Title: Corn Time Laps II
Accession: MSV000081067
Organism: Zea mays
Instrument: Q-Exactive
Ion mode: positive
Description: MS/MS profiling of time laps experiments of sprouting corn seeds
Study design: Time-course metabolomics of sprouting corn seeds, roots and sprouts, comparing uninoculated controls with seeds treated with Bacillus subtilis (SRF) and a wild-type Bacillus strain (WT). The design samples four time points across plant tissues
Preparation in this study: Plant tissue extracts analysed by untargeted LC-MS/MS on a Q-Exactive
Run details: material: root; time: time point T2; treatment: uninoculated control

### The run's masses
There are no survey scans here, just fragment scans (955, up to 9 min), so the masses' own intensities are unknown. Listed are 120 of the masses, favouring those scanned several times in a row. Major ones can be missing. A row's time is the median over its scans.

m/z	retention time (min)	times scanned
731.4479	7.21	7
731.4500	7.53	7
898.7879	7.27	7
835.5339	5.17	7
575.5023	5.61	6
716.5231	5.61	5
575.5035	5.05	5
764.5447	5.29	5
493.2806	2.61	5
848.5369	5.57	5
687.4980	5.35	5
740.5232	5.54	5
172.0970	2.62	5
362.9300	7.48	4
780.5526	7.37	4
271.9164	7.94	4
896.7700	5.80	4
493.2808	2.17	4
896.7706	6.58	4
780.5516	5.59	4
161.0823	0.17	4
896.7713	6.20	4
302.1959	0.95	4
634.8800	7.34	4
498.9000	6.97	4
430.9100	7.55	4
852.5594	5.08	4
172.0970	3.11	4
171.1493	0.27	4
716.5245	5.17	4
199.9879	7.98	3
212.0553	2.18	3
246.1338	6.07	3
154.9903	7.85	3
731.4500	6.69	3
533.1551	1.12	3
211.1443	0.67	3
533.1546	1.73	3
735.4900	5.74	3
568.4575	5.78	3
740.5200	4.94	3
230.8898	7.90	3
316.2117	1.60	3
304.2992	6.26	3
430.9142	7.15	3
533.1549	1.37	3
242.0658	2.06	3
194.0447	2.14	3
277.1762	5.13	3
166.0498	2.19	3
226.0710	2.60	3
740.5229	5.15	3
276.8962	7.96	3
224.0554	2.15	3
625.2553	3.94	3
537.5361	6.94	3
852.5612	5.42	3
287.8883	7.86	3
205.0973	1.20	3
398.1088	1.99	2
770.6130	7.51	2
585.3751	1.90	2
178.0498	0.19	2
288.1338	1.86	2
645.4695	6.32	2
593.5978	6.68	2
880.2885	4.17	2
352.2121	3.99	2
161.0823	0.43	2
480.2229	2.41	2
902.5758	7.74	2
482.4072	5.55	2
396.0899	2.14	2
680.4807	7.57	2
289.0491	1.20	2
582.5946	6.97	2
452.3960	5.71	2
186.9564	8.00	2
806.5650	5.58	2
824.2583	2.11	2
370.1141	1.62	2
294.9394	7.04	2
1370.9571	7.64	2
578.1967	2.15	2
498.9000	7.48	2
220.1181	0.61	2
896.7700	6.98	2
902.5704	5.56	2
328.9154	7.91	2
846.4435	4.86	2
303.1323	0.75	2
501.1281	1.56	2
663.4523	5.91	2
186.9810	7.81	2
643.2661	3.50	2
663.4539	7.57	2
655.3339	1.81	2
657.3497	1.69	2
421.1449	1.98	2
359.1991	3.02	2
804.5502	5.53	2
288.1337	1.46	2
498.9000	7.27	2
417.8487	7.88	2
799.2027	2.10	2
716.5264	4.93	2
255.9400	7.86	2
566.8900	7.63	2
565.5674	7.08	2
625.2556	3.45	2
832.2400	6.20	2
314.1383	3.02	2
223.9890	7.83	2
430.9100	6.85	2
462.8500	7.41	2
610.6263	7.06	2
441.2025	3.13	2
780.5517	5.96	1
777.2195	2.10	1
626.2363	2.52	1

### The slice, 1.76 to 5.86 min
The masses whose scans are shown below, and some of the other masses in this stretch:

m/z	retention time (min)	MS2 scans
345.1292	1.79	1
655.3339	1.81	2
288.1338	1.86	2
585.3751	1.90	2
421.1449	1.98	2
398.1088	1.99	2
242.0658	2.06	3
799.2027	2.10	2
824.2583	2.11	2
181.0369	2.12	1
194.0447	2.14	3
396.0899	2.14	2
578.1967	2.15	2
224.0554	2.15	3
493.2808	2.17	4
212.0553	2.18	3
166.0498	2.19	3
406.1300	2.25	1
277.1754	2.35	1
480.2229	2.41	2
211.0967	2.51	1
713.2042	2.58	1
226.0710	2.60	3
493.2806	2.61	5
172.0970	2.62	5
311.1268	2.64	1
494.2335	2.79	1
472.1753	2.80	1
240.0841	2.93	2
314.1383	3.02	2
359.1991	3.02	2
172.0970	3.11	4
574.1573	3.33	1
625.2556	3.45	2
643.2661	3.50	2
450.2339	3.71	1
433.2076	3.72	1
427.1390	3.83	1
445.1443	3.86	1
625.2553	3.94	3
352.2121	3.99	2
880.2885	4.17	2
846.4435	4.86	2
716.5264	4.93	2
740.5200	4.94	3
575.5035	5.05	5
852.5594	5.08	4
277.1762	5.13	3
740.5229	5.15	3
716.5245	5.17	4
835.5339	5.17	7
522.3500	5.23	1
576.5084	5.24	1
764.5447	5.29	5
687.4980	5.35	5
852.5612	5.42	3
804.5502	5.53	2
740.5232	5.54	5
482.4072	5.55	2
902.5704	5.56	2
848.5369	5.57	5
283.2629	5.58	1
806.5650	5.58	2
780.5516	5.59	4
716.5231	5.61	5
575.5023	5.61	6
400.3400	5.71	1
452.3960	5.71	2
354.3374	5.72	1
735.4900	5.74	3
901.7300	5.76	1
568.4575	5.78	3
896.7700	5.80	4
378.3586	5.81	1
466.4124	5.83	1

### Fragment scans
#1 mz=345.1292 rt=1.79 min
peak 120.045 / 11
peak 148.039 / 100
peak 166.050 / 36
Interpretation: Fragments: 166.050 C8H8NO3+, 148.039 C8H6NO2+, 120.045 C7H6NO+. C14H21N2O8+; most likely C14H17NO8 as [M+NH4]+. No structure assigned.
Possible structures for C14H17NO8 [M+NH4]+ (probability):
HBOA + O-Hex, O=C1Nc2ccccc2OC1OC1OC(CO)C(O)C(O)C1O 0.23
O=C1Oc2ccccc2NC1OC1OC(CO)C(O)C(O)C1O 0.07
O=C1C(OC2OC(CO)C(O)C(O)C2O)c2ccccc2N1O (in silico) 0.07
other 0.63

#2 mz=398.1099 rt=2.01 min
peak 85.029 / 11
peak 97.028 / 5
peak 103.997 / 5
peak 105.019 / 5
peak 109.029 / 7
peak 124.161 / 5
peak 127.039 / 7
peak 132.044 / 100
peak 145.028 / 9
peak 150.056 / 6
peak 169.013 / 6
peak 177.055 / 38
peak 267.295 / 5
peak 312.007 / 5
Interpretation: Ion formula probably C17H20NO10+. A better scan would help confirm this.
Possible structures for C17H19NO10 [M+H]+ (probability):
O=C(O)CC(=O)OCC1OC(OC2C(O)=Nc3ccccc32)C(O)C(O)C1O (in silico) 0.11
other 0.89

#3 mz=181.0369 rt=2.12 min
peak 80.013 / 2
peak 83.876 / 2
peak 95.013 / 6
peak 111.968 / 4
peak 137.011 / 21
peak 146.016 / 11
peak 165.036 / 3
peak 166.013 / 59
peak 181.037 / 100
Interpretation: Reads as calcium adduct ion (CaC2H11N3O4+).

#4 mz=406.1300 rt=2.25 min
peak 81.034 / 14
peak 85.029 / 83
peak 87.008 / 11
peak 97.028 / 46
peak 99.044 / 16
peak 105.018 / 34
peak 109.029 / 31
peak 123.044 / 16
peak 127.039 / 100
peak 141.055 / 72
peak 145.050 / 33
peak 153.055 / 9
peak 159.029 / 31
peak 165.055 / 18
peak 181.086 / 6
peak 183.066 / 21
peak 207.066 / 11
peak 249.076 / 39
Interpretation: Low-mass fragments fit 141.055 C7H9O3+, 127.039 C6H7O3+, 105.018 C3H5O4+, 97.028 C5H5O2+, 85.029 C4H5O2+. Ranked ion formulas (unconfirmed): C23H20NO6+ 0.17. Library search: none.

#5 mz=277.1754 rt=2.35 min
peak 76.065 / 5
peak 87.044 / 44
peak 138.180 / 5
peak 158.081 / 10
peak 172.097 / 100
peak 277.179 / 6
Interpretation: Ion formula probably C12H25N2O5+.

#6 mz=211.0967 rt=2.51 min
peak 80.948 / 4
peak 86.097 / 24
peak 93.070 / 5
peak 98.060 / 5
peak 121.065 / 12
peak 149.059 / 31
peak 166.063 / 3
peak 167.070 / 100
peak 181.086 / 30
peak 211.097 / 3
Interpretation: Losses from the precursor: CH2O to 181.086. Low-mass fragments fit 121.065 C8H9O+. No formula scored well. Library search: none.

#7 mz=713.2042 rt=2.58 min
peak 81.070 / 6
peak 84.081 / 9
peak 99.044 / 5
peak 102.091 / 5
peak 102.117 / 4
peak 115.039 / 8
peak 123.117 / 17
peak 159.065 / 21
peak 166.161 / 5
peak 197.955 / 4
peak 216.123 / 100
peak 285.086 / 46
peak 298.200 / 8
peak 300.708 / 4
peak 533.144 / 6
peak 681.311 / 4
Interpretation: Low-mass fragments fit 159.065 C7H11O4+, 123.117 C9H15+, 115.039 C5H7O3+, 84.081 C5H10N+, 81.070 C6H9+. Ranked ion formulas (unconfirmed): C30H37N2O18+ 0.41. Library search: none.

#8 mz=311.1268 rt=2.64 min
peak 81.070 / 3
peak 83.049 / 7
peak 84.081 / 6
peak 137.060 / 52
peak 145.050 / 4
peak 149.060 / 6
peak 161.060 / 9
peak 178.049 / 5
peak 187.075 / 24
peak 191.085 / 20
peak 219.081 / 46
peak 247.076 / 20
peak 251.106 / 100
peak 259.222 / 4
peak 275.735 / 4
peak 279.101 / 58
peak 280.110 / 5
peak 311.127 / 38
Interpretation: Losses from the precursor: CH4O to 279.101, C2H4O2 to 251.106. Ion formula probably C19H19O4+. A better scan would help confirm this.

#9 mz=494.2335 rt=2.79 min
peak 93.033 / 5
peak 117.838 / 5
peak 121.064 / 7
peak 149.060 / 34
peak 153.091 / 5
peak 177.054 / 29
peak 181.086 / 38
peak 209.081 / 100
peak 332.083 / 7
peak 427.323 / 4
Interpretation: Low-mass fragments fit 153.091 C9H13O2+, 93.033 C6H5O+. Ranked ion formulas (unconfirmed): C32H32NO4+ 0.44. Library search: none.

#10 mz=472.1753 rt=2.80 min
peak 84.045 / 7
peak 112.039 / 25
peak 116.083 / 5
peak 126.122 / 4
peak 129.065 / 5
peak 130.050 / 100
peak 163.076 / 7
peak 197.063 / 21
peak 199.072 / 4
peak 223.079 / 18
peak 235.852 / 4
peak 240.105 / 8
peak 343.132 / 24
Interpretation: Losses from the precursor: C5H7NO3 to 343.132. Assigned ions: 343.132 C15H23N2O5S+, 197.063 C10H13O2S+, 130.050 C5H8NO3+, 112.039 C5H6NO2+. Ion formula probably C20H30N3O8S+.

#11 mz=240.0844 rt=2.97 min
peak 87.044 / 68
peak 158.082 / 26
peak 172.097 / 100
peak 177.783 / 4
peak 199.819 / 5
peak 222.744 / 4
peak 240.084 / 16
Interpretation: Ion formula probably C9H15NNaO5+. This ion alone may not settle the call.

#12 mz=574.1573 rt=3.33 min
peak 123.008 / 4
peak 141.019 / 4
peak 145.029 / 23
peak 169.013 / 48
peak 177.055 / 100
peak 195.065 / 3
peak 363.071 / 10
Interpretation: Fragments: 177.055 C10H9O3+, 169.013 C7H5O5+. Ion formula probably C27H28NO13+.

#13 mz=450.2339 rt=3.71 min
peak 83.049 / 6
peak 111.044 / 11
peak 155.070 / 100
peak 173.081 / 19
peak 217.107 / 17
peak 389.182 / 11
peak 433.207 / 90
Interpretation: Losses from the precursor: NH3 to 433.207. Assigned ions: 433.207 C20H33O10+, 389.182 C18H29O9+, 217.107 C10H17O5+, 173.081 C8H13O4+, 155.070 C8H11O3+, 111.044 C6H7O2+. [M+NH4]+ of C20H32O10, probably 1,4,7,14,17,20-hexaoxacyclohexacosane-8,13,21,26-tetrone, O=C1CCCCC(=O)OCCOCCOC(=O)CCCCC(=O)OCCOCCO1. Likely class: Carboxylic acids and derivatives.
Possible structures for C20H32O10 [M+NH4]+ (probability):
1,4,7,14,17,20-hexaoxacyclohexacosane-8,13,21,26-tetrone, O=C1CCCCC(=O)OCCOCCOC(=O)CCCCC(=O)OCCOCCO1 0.73
other 0.27

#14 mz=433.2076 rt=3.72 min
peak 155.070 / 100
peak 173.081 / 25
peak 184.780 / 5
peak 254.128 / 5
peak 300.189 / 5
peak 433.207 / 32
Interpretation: Comes out with scan 13, and the two masses fit one molecule, C20H32O10, as [M+NH4]+ there and [M+H]+ here. Tentatively 1,4,7,14,17,20-hexaoxacyclohexacosane-8,13,21,26-tetrone, O=C1CCCCC(=O)OCCOCCOC(=O)CCCCC(=O)OCCOCCO1 (C20H32O10, [M+H]+). Likely class: Carboxylic acids and derivatives. A better scan would help confirm this.
Possible structures for C20H32O10 [M+H]+ (probability):
1,4,7,14,17,20-hexaoxacyclohexacosane-8,13,21,26-tetrone, O=C1CCCCC(=O)OCCOCCOC(=O)CCCCC(=O)OCCOCCO1 0.59
other 0.41

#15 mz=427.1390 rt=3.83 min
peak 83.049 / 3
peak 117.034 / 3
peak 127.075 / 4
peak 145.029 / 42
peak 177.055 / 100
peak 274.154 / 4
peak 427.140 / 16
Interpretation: Fragments: 177.055 C10H9O3+, 145.029 C9H5O2+, 127.075 C7H11O2+. Ion formula probably C23H23O8+.
Possible structures (probability):
Diferuloyl glycerol, COc1cc(C=CC(=O)OCC(O)COC(=O)C=Cc2ccc(O)c(OC)c2)ccc1O as [M+H-H2O]+ 0.24
COc1cc(C=CC(=O)C(CC(=O)O)=C(O)C=Cc2ccc(O)c(OC)c2)ccc1O as [M+H]+ 0.05
1,2-diferuloyl-glycerol, COc1cc(C=CC(=O)OCC(CO)OC(=O)C=Cc2ccc(O)c(OC)c2)ccc1O as [M+H-H2O]+ 0.04
other 0.67

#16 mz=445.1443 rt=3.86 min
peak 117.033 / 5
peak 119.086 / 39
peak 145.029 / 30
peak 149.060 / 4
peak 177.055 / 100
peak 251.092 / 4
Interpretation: Low-mass fragments fit 119.086 C9H11+. Ranked ion formulas (unconfirmed): C18H25N2O11+ 0.41. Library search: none.

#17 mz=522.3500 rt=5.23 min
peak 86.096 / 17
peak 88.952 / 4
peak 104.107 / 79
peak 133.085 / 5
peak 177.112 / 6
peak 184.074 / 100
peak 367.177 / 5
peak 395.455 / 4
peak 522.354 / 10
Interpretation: Low-mass fragments fit 104.107 C5H14NO+, 86.096 C5H12N+. Possible markers: 104.107 (choline). No formula scored well. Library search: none.

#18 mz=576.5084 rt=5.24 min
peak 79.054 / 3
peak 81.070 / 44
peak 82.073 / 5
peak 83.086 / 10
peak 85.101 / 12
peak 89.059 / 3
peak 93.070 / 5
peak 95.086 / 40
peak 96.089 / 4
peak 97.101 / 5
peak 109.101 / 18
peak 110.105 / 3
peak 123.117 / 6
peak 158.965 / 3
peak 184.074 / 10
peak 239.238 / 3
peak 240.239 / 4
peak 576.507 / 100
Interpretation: Low-mass fragments fit 109.101 C8H13+, 95.086 C7H11+, 85.101 C6H13+, 83.086 C6H11+, 81.070 C6H9+. No formula scored well. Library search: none.

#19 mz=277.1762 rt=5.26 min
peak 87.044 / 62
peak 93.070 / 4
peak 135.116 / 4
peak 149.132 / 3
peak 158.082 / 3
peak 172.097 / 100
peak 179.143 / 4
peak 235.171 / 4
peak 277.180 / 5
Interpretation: Assigned ions: 172.097 C8H14NO3+, 87.044 C4H7O2+. Ion formula probably C12H25N2O5+.

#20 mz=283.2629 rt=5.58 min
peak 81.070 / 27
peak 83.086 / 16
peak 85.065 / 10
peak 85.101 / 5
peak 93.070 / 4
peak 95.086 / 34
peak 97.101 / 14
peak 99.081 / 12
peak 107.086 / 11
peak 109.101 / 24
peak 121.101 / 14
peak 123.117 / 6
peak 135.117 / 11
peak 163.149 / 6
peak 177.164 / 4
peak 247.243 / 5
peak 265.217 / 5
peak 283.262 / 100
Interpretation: Assigned product ions: 95.086 C7H11+, 81.070 C6H9+. C18H35O2+; most likely C18H34O2 as [M+H]+. No structure assigned. Likely class: Fatty Acyls.

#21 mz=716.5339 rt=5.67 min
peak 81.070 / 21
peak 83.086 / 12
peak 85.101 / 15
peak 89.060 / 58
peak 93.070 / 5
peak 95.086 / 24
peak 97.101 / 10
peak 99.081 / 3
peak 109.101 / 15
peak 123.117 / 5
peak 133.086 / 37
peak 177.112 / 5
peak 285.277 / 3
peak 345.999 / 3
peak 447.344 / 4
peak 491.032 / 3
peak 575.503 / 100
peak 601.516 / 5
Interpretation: Low-mass fragments fit 133.086 C6H13O3+, 95.086 C7H11+, 89.060 C4H9O2+, 85.101 C6H13+, 81.070 C6H9+. Possible markers: 133.086 (polyethylene glycol unit), 89.060 (polyethylene glycol unit). No formula scored well. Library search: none.

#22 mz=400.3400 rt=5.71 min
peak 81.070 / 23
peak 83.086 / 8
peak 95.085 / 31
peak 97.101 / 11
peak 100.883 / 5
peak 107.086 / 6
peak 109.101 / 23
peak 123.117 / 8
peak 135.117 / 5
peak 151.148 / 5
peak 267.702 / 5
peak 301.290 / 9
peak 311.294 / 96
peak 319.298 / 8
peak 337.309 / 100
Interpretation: Ion formula probably C21H47NNaO4+. This ion alone may not settle the call.

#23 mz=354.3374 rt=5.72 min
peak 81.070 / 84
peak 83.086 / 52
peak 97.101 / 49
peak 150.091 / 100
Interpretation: Peaks explained: 97.101 C7H13+, 83.086 C6H11+, 81.070 C6H9+. Ion formula probably C22H44NO2+.

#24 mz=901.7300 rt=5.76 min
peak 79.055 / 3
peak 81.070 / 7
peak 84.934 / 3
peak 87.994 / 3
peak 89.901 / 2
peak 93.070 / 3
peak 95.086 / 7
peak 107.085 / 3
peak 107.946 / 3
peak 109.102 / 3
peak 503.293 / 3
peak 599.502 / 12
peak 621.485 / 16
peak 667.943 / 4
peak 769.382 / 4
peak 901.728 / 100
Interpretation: Assigned product ions: 621.485 C39H66NaO4+, 109.102 C8H13+, 95.086 C7H11+, 81.070 C6H9+. Ion formula probably C57H98NaO6+.

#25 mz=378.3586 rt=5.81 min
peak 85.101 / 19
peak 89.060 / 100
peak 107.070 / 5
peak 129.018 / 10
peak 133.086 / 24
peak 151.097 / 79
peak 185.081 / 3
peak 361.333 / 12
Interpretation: Peaks explained: 151.097 C6H15O4+, 107.070 C4H11O3+, 85.101 C6H13+. [M+NH4]+ of C21H44O4; a weak lead is 2-[2-(2-pentadecoxyethoxy)ethoxy]ethanol, CCCCCCCCCCCCCCCOCCOCCOCCO or something close to it. Likely class: Organooxygen compounds.

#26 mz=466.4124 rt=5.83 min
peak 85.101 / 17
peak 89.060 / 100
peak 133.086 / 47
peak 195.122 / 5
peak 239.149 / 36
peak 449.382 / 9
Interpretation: Fragment formulas: 239.149 C10H23O6+, 85.101 C6H13+. [M+NH4]+ of C25H52O6; a weak lead is CCCCCCCCCCCCCCCOCCOCCOCCOCCOCCO or something close to it. Likely class: Organooxygen compounds.

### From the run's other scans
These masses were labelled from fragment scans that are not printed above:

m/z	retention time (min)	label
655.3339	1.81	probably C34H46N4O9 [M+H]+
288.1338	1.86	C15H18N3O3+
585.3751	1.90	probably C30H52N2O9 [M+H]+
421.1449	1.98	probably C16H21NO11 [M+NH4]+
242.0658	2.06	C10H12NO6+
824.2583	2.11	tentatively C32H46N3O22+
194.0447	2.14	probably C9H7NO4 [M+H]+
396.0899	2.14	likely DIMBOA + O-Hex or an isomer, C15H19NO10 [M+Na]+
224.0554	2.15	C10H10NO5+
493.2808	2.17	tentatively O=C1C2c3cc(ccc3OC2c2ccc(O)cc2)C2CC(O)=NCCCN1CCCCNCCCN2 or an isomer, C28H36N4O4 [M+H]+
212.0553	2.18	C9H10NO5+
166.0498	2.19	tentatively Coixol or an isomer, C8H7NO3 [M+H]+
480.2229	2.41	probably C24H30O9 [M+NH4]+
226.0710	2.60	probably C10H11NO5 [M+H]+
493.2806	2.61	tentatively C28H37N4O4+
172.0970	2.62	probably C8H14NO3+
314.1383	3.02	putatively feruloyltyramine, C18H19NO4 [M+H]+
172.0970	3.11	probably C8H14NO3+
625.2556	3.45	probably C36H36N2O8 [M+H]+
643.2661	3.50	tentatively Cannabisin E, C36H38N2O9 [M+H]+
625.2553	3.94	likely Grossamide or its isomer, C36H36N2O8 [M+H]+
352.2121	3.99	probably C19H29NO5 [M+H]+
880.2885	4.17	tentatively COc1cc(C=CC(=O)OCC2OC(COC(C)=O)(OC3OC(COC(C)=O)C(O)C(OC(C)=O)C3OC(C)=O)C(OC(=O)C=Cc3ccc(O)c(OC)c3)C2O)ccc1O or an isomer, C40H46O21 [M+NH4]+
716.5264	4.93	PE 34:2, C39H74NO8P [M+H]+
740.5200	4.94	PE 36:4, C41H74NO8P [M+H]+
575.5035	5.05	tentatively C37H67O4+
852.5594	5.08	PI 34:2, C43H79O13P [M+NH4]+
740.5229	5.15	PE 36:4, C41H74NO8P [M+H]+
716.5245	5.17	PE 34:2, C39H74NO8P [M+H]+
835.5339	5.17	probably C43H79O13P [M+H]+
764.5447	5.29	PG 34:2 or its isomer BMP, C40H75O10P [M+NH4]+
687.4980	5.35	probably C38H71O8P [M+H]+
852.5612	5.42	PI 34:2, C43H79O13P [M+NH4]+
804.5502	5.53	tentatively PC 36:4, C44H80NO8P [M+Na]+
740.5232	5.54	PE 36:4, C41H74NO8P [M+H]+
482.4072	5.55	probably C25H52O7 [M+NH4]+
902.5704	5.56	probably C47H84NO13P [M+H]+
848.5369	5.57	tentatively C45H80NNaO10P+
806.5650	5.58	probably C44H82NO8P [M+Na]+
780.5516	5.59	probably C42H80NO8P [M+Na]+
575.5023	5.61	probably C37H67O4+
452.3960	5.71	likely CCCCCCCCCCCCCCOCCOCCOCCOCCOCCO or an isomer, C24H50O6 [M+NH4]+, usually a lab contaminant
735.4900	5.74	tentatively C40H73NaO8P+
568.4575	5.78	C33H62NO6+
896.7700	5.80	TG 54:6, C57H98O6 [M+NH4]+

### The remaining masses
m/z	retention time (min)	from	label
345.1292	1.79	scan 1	probably C14H17NO8 [M+NH4]+
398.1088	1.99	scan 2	tentatively C17H20NO10+
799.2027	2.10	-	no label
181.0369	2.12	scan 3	probably a calcium adduct ion
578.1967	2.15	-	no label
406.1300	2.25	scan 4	no label
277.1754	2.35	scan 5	tentatively C12H25N2O5+
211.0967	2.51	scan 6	no label
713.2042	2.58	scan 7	no label
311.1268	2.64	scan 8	tentatively C19H19O4+
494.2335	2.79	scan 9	no label
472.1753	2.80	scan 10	tentatively C20H30N3O8S+
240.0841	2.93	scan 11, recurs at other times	tentatively C9H15NNaO5+ (perhaps background, or a peak's tail)
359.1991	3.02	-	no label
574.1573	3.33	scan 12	tentatively C27H28NO13+
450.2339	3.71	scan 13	likely 1,4,7,14,17,20-hexaoxacyclohexacosane-8,13,21,26-tetrone, C20H32O10 [M+NH4]+, usually a lab contaminant
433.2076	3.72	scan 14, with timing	probably [M+H]+ of the molecule that gives 450.2339 (C20H32O10), usually a lab contaminant
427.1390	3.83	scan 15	tentatively C23H23O8+
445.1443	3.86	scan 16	no label
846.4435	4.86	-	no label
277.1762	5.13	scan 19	tentatively C12H25N2O5+
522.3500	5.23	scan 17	no label
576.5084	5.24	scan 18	no label
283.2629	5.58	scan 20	probably C18H34O2 [M+H]+
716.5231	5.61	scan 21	no label
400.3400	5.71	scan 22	tentatively C21H47NNaO4+
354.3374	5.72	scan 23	tentatively C22H44NO2+
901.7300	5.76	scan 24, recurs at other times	tentatively C57H98NaO6+ (perhaps background, or a peak's tail)
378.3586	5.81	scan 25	tentatively 2-[2-(2-pentadecoxyethoxy)ethoxy]ethanol or an isomer, C21H44O4 [M+NH4]+, usually a lab contaminant
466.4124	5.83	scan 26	tentatively CCCCCCCCCCCCCCCOCCOCCOCCOCCOCCO or an isomer, C25H52O6 [M+NH4]+, usually a lab contaminant

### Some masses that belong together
- At 3.71 min, 2 masses probably come from one molecule, likely 1,4,7,14,17,20-hexaoxacyclohexacosane-8,13,21,26-tetrone (C20H32O10), usually a lab contaminant: 450.2339 [M+NH4]+ and 433.2076 [M+H]+.